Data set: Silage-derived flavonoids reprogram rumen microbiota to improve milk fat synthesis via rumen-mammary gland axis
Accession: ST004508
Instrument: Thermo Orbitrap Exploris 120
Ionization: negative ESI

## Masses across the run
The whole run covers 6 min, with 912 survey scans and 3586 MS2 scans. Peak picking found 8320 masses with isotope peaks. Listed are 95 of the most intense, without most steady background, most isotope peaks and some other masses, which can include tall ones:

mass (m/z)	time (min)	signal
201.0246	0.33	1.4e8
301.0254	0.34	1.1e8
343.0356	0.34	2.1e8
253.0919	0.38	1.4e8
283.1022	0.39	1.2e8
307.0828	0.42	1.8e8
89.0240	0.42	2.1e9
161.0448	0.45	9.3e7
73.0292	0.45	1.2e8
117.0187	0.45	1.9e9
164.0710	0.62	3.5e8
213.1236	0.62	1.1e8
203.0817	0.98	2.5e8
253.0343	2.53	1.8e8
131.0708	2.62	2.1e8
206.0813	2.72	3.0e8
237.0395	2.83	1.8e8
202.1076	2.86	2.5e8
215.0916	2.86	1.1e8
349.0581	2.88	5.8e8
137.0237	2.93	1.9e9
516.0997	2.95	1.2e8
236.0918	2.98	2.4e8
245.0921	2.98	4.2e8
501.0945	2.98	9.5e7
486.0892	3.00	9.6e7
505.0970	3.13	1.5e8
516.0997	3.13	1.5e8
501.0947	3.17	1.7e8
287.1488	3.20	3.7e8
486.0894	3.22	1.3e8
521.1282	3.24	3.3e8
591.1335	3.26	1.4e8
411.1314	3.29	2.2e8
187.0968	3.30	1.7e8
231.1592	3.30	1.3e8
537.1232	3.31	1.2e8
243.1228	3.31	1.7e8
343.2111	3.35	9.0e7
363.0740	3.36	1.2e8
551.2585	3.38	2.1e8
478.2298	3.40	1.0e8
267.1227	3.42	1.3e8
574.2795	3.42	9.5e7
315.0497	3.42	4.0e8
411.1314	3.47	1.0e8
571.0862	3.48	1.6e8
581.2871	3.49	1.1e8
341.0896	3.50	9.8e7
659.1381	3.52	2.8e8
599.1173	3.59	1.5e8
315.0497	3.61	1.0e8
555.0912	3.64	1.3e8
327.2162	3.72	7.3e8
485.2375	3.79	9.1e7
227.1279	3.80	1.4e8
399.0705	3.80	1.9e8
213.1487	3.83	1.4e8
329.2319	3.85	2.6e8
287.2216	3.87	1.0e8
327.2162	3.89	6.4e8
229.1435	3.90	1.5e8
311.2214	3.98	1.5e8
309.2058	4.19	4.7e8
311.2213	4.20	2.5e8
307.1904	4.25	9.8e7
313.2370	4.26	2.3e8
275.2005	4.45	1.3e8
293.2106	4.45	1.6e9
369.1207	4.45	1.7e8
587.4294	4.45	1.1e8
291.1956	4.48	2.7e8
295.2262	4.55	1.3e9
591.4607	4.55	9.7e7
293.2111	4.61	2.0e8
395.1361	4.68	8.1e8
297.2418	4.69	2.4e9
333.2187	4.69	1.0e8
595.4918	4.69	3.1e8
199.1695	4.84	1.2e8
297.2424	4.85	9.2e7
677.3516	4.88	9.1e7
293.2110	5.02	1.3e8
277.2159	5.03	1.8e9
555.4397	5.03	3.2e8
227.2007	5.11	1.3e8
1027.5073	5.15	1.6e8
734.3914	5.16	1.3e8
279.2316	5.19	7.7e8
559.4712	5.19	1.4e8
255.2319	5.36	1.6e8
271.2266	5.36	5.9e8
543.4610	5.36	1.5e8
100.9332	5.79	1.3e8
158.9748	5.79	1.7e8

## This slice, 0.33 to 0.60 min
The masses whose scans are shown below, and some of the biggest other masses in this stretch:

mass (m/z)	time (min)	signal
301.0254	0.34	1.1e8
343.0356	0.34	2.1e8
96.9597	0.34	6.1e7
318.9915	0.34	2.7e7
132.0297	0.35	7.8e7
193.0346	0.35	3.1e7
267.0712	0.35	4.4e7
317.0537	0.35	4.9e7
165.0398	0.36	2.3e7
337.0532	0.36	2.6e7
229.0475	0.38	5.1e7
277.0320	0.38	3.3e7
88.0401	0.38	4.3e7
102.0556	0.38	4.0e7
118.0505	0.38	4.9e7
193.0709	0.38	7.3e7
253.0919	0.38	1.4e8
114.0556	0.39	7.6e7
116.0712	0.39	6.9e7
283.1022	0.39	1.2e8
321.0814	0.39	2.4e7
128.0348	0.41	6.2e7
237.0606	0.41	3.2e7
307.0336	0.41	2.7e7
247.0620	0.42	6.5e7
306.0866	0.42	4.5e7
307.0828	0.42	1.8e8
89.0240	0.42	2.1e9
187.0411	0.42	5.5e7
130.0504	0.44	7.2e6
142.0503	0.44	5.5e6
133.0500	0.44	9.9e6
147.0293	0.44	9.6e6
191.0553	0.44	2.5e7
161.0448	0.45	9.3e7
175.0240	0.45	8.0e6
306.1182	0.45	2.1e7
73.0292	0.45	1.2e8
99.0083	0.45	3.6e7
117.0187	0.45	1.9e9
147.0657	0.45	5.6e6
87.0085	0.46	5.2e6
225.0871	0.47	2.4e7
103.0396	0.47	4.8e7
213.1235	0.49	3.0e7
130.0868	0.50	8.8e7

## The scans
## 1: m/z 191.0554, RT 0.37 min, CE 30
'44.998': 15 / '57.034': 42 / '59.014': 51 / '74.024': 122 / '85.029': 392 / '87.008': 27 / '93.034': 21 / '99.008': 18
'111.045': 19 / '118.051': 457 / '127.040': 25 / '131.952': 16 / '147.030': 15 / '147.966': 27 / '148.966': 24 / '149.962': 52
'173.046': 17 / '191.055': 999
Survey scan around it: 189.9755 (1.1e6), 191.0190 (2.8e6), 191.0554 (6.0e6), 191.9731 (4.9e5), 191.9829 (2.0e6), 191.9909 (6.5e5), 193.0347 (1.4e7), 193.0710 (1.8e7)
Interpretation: Ion formula C7H11O6-; adduct and structure open.

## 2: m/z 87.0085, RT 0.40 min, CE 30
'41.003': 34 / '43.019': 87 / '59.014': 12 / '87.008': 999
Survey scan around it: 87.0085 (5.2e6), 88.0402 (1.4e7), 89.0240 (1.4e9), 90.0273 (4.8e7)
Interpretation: Ion formula C3H3O3-; adduct and structure open.
Fragment ions: 87.008: precursor; 59.014: C2H3O2- loss of CO; 43.019: C2H3O- loss of CO2; 41.003: C2HO- loss of CH2O2

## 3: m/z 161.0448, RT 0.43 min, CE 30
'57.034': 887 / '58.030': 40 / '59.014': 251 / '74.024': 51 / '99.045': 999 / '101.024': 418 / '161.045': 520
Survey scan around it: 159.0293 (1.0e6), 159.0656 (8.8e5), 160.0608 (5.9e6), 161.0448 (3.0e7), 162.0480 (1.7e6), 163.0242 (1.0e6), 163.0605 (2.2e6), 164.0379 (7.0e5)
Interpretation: [M-H]- of Meglutol (C6H10O5); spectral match. CC(O)(CC(=O)O)CC(=O)O. Class: Fatty Acyls.
Fragment ions: 161.045: precursor; 101.024: C4H5O3- loss of C2H4O2; 99.045: C5H7O2- loss of CH2O3; 59.014: C2H3O2- acetate or sugar cross-ring ion; 57.034: C3H5O-

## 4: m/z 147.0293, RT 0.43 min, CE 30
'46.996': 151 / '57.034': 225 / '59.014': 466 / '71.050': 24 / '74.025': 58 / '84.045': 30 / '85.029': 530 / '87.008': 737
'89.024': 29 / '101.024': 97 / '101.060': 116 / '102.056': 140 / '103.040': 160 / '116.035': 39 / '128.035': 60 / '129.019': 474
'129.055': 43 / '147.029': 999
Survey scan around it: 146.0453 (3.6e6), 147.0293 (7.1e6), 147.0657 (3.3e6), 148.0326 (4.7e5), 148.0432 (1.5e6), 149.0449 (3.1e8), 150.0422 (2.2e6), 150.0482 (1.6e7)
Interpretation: Tentative: Citramalic acid (C5H8O5, [M-H]-), C(C)(O)(CC(=O)O)C(=O)O, or a close isomer. Ambiguous: 3-Hydroxyglutaric acid (O=C(O)CC(O)CC(=O)O) fits too. (Lipids and lipid-like molecules > Fatty Acyls).
Fragment ions: 147.029: precursor; 129.019: C5H5O4- loss of H2O; 103.040: C4H7O3- loss of CO2; 101.024: C4H5O3- loss of CH2O2; 87.008: C3H3O3- loss of C2H4O2; 85.029: C4H5O2- loss of CH2O3; 59.014: C2H3O2- loss of C3H4O3; 57.034: C3H5O- loss of C2H2O4

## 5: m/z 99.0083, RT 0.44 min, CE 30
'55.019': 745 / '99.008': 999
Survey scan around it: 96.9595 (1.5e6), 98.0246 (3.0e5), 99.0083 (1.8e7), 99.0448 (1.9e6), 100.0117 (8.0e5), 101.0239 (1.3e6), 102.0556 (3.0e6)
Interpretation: C4H3O3-; most likely C4H4O3 as [M-H]-. No structure assigned.
Fragment ions: 99.008: precursor; 55.019: C3H3O- loss of CO2
Candidates for C4H4O3 [M-H]-, with the chance of each: Succinic anhydride, O=C1CCC(=O)O1: 23%; 2-hydroxybuta-2,3-dienoic acid, C=C=C(O)C(=O)O: 5%; something else: 72%

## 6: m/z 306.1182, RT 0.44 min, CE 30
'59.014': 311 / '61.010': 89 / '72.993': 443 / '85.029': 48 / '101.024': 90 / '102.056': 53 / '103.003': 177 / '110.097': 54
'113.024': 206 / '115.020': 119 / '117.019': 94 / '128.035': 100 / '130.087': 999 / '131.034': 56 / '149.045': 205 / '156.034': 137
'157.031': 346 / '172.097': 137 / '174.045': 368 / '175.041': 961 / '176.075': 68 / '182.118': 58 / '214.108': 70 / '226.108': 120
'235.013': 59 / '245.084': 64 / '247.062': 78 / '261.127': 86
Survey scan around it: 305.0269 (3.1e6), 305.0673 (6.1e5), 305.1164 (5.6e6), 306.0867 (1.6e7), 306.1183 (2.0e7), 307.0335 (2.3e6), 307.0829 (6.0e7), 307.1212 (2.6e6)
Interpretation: C12H20NO8-; most likely C12H21NO8 as [M-H]-. No structure assigned.
Fragment ions: 226.108: C11H16NO4- loss of CH4O4; 214.108: C10H16NO4- loss of C2H4O4; 182.118: C10H16NO2-; 172.097: C8H14NO3-; 149.045: C5H9O5-; 131.034: C5H7O4-; 130.087: C6H12NO2-; 128.035: C5H6NO3-; 117.019: C4H5O4-; 113.024: C5H5O3-; 110.097: C7H12N-; 103.003: C3H3O4-; 102.056: C4H8NO2-; 101.024: C4H5O3-; 85.029: C4H5O2-; 72.993: C2HO3-; 59.014: C2H3O2-

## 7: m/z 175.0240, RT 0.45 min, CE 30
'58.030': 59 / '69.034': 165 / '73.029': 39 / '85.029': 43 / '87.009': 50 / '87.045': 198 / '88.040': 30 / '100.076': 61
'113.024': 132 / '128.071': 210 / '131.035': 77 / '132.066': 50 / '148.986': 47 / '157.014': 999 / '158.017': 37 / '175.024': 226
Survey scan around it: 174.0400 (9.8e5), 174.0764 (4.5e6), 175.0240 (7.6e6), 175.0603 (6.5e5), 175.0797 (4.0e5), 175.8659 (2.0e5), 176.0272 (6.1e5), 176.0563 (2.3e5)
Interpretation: Ion formula C6H7O6-; adduct and structure open.
Fragment ions: 175.024: precursor; 157.014: C6H5O5- loss of H2O; 131.035: C5H7O4- loss of CO2; 113.024: C5H5O3- loss of CH2O3; 87.045: C4H7O2- loss of C2O4; 87.009: C3H3O3- loss of C3H4O3; 85.029: C4H5O2- loss of C2H2O4; 69.034: C4H5O-

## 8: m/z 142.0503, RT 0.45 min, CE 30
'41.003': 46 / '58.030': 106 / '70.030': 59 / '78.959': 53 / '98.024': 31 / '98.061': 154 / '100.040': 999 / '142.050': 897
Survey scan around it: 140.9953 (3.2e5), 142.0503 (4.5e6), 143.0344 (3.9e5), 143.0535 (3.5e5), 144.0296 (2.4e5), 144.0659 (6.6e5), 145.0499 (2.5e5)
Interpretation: C6H8NO3-; most likely C6H9NO3 as [M-H]-. No structure assigned. Likely class: Carboxylic acids and derivatives.
Fragment ions: 142.050: precursor; 100.040: C4H6NO2- loss of C2H2O; 98.061: C5H8NO- loss of CO2; 70.030: C3H4NO- loss of C3H4O2; 58.030: C2H4NO- loss of C4H4O2; 41.003: C2HO-
Candidates for C6H9NO3 [M-H]-, with the chance of each: 1-acetylazetidine-2-carboxylic acid, CC(=O)N1CCC1C(=O)O: 18%; 1-acetamidocyclopropane-1-carboxylic acid, CC(=O)NC1(C(=O)O)CC1: 6%; 2-acetamidobut-2-enoic acid, CC=C(NC(C)=O)C(=O)O: 4%; something else: 72%

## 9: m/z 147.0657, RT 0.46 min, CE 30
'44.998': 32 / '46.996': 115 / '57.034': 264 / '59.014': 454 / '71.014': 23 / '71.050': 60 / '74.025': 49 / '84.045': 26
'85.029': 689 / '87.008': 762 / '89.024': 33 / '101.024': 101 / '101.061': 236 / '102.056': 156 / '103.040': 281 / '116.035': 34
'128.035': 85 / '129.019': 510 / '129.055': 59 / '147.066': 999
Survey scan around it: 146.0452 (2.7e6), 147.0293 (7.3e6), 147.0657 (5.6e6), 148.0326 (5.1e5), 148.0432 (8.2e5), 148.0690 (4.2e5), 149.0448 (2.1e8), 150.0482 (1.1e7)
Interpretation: Ion formula C6H11O4-; adduct and structure open.
Fragment ions: 147.066: precursor; 129.055: C6H9O3- loss of H2O; 103.040: C4H7O3- loss of C2H4O; 101.061: C5H9O2- loss of CH2O2; 101.024: C4H5O3- loss of C2H6O; 89.024: C3H5O3- loss of C3H6O; 87.008: C3H3O3- loss of C3H8O; 85.029: C4H5O2- loss of C2H6O2; 71.050: C4H7O- loss of C2H4O3; 59.014: C2H3O2- loss of C4H8O2; 57.034: C3H5O- loss of C3H6O3; 44.998: CHO2-

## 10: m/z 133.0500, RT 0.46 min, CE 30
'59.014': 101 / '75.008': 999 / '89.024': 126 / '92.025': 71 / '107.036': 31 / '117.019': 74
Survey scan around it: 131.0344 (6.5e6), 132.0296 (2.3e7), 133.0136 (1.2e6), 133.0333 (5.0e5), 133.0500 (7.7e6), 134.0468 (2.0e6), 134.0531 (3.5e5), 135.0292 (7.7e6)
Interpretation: Ion formula C5H9O4-; adduct and structure open.
Fragment ions: 117.019: C4H5O4- loss of CH4; 89.024: C3H5O3- loss of C2H4O; 75.008: C2H3O3- loss of C3H6O; 59.014: C2H3O2- loss of C3H6O2

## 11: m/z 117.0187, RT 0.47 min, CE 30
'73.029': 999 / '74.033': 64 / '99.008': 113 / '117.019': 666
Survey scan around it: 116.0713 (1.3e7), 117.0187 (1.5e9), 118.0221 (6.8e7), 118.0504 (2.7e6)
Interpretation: Likely Succinic acid, O=C(O)CCC(=O)O (C4H6O4, [M-H]-).
Fragment ions: 117.019: precursor; 99.008: C4H3O3- loss of H2O; 73.029: C3H5O2- loss of CO2
Candidates for C4H6O4 [M-H]-, with the chance of each: Succinic acid, O=C(O)CCC(=O)O: 73%; something else: 27%

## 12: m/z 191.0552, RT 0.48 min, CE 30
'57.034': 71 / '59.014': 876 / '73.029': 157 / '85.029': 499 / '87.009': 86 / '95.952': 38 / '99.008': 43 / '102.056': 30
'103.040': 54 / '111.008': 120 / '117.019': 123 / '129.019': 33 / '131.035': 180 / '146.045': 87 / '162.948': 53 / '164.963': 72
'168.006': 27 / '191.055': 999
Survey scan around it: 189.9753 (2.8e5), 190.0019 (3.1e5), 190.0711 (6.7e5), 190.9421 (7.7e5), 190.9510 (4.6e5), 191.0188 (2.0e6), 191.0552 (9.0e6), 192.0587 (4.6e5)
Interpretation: Ion formula C7H11O6-; adduct and structure open.
Fragment ions: 191.055: precursor; 131.035: C5H7O4- loss of C2H4O2; 117.019: C4H5O4- loss of C3H6O2; 111.008: C5H3O3-; 103.040: C4H7O3- loss of C3H4O3; 99.008: C4H3O3- loss of C3H8O3; 87.009: C3H3O3-; 85.029: C4H5O2-; 73.029: C3H5O2-; 59.014: C2H3O2-; 57.034: C3H5O-

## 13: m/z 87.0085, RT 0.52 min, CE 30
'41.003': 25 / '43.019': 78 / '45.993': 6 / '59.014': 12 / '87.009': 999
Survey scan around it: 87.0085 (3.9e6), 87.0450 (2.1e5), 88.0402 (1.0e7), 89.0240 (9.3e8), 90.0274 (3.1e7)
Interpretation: Ion formula C3H3O3-; adduct and structure open.
Fragment ions: 87.009: precursor; 59.014: C2H3O2- loss of CO; 43.019: C2H3O- loss of CO2; 41.003: C2HO- loss of CH2O2

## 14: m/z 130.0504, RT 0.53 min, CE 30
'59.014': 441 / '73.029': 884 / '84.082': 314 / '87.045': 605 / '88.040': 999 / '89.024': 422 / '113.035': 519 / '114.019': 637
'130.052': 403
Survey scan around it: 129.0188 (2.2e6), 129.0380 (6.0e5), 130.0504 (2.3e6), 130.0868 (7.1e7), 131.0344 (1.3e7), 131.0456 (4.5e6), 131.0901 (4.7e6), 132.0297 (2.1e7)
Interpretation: C5H8NO3-; most likely C5H9NO3 as [M-H]-. No structure assigned.
Fragment ions: 130.052: precursor; 114.019: C4H4NO3- loss of CH4; 89.024: C3H5O3- loss of C2H3N; 88.040: C3H6NO2- loss of C2H2O; 87.045: C4H7O2- loss of HNCO; 73.029: C3H5O2- loss of C2H3NO; 59.014: C2H3O2- loss of C3H5NO
Candidates for C5H9NO3 [M-H]-, with the chance of each: N-acetylalanine, CC(=O)NC(C)C(=O)O: 22%; N-Acetyl-beta-alanine, CC(=O)NCCC(=O)O: 5%; 4-hydroxyproline, O=C(O)C1CC(O)CN1: 4%; something else: 69%

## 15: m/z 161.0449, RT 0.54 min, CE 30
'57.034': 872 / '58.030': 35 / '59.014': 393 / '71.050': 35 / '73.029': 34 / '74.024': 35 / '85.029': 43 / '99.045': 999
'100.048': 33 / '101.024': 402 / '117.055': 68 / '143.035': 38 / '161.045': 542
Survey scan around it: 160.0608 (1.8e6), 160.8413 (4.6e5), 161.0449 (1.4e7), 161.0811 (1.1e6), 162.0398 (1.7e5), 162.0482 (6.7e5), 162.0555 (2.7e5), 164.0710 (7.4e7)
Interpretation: Putatively Meglutol (C6H10O5, [M-H]-): CC(O)(CC(=O)O)CC(=O)O. Compound class: Fatty Acyls.
Fragment ions: 161.045: precursor; 117.055: C5H9O3- loss of CO2; 101.024: C4H5O3- loss of C2H4O2; 99.045: C5H7O2- loss of CH2O3; 59.014: C2H3O2- acetate or sugar cross-ring ion; 57.034: C3H5O-

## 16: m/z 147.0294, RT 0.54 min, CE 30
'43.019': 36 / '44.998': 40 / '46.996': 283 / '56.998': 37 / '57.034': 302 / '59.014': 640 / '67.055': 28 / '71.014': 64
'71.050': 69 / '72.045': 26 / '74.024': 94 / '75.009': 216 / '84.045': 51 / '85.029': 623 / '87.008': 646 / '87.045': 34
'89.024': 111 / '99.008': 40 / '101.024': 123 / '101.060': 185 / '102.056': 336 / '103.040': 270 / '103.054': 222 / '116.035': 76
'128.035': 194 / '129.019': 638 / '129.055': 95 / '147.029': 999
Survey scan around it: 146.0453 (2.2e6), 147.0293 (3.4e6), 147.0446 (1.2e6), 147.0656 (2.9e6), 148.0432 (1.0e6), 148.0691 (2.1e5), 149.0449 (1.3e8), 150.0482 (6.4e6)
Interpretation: Ion formula C5H7O5-; adduct and structure open.
Fragment ions: 147.029: precursor; 129.019: C5H5O4- loss of H2O; 103.040: C4H7O3- loss of CO2; 101.024: C4H5O3- loss of CH2O2; 99.008: C4H3O3- loss of CH4O2; 89.024: C3H5O3- loss of C2H2O2; 87.008: C3H3O3- loss of C2H4O2; 85.029: C4H5O2- loss of CH2O3; 75.009: C2H3O3- loss of C3H4O2; 71.014: C3H3O2- loss of C2H4O3; 59.014: C2H3O2- loss of C3H4O3; 57.034: C3H5O- loss of C2H2O4; 56.998: C2HO2- loss of C3H6O3; 44.998: CHO2-; 43.019: C2H3O-

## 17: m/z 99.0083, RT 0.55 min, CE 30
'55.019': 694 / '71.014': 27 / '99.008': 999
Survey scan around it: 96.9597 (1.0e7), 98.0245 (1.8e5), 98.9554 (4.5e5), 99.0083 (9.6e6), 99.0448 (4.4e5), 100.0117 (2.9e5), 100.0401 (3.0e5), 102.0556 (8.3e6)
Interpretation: Comes out with scan 11, which has this ion among its fragments, so it may be a piece broken off in the ion source. Without that clue: C4H3O3-; most likely C4H4O3 as [M-H]-. No structure assigned.
Fragment ions: 99.008: precursor; 55.019: C3H3O- loss of CO2
Candidates for C4H4O3 [M-H]-, with the chance of each: Succinic anhydride, O=C1CCC(=O)O1: 23%; 2-hydroxybuta-2,3-dienoic acid, C=C=C(O)C(=O)O: 5%; something else: 72%

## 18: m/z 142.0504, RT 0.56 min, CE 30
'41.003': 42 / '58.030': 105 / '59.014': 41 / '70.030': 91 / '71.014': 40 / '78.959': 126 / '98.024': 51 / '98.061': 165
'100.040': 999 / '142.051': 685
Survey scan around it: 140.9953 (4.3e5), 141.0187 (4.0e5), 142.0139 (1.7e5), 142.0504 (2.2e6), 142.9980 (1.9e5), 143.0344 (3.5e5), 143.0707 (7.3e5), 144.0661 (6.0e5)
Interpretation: C6H8NO3-; most likely C6H9NO3 as [M-H]-. No structure assigned. Likely class: Carboxylic acids and derivatives.
Fragment ions: 142.051: precursor; 100.040: C4H6NO2- loss of C2H2O; 98.061: C5H8NO- loss of CO2; 98.024: C4H4NO2- loss of C2H4O; 71.014: C3H3O2- loss of C3H5NO; 70.030: C3H4NO- loss of C3H4O2; 59.014: C2H3O2- loss of C4H5NO; 58.030: C2H4NO- loss of C4H4O2; 41.003: C2HO-
Candidates for C6H9NO3 [M-H]-, with the chance of each: 1-acetylazetidine-2-carboxylic acid, CC(=O)N1CCC1C(=O)O: 18%; 1-acetamidocyclopropane-1-carboxylic acid, CC(=O)NC1(C(=O)O)CC1: 6%; 2-acetamidobut-2-enoic acid, CC=C(NC(C)=O)C(=O)O: 4%; something else: 72%

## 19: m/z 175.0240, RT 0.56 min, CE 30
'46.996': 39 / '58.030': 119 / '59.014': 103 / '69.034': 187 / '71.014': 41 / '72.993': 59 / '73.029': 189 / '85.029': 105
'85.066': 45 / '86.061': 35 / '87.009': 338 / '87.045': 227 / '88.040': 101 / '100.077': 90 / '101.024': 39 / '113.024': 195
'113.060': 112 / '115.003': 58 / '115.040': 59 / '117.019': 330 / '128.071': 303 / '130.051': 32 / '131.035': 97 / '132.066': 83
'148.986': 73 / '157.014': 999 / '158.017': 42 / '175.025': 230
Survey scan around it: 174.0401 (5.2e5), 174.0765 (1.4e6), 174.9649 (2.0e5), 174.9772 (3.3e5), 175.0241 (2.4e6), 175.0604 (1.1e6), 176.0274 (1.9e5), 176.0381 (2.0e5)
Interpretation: Ion formula C6H7O6-; adduct and structure open.
Fragment ions: 175.025: precursor; 157.014: C6H5O5- loss of H2O; 131.035: C5H7O4- loss of CO2; 117.019: C4H5O4- loss of C2H2O2; 115.003: C4H3O4- loss of C2H4O2; 113.024: C5H5O3- loss of CH2O3; 87.045: C4H7O2- loss of C2O4; 87.009: C3H3O3- loss of C3H4O3; 85.029: C4H5O2- loss of C2H2O4; 73.029: C3H5O2-; 72.993: C2HO3-; 71.014: C3H3O2-; 69.034: C4H5O-; 59.014: C2H3O2-

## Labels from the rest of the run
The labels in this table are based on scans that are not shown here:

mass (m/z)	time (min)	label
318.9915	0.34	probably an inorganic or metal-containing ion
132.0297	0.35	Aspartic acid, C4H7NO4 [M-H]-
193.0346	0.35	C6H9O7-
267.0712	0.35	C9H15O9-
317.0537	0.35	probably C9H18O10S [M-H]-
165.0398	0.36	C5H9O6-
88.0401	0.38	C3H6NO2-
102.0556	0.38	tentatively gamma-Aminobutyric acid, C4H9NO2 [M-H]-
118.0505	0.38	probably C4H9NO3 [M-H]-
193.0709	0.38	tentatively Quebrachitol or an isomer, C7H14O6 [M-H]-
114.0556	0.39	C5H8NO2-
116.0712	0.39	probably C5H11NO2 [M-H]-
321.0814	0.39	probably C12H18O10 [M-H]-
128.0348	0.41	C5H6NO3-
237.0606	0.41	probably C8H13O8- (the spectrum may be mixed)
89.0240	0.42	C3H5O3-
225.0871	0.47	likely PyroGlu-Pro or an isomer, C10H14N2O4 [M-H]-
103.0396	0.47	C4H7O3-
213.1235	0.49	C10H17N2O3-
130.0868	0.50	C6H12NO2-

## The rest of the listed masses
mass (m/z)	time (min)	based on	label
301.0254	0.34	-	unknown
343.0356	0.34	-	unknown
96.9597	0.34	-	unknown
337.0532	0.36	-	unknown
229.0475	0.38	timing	probably [M+Cl]- of the molecule that gives 193.0709 (tentatively Quebrachitol or an isomer)
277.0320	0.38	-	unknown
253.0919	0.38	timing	probably [M+CH3COO]- of the molecule that gives 193.0709 (tentatively Quebrachitol or an isomer)
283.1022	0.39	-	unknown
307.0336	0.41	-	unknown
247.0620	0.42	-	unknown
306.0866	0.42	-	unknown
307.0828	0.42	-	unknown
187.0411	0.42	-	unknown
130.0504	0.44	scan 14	probably C5H9NO3 [M-H]-
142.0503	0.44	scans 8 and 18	probably C6H9NO3 [M-H]-
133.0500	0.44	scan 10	C5H9O4-
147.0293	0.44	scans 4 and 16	tentatively Citramalic acid or an isomer, C5H8O5 [M-H]-
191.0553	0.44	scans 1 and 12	probably C7H11O6-
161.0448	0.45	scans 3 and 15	putatively Meglutol, C6H10O5 [M-H]-
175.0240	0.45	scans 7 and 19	C6H7O6-
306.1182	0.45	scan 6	probably C12H21NO8 [M-H]-
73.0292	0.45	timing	probably an in-source fragment of the molecule that gives 117.0187 (likely Succinic acid)
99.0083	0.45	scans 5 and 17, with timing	C4H3O3-, probably an in-source fragment of the molecule that gives 117.0187 (likely Succinic acid)
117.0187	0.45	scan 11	likely Succinic acid, C4H6O4 [M-H]-
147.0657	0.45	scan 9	C6H11O4-
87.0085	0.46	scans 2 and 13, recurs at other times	C3H3O3- (perhaps background, or a peak's tail)

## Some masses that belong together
- At 0.38 min, 3 masses probably come from one molecule, tentatively Quebrachitol or an isomer (C7H14O6): 193.0709 [M-H]-, 253.0919 [M+CH3COO]- and 229.0475 [M+Cl]-.
- At 0.45 min, 3 masses probably come from one molecule, likely Succinic acid (C4H6O4): 117.0187 [M-H]-, 73.0292 fragment and 99.0083 fragment.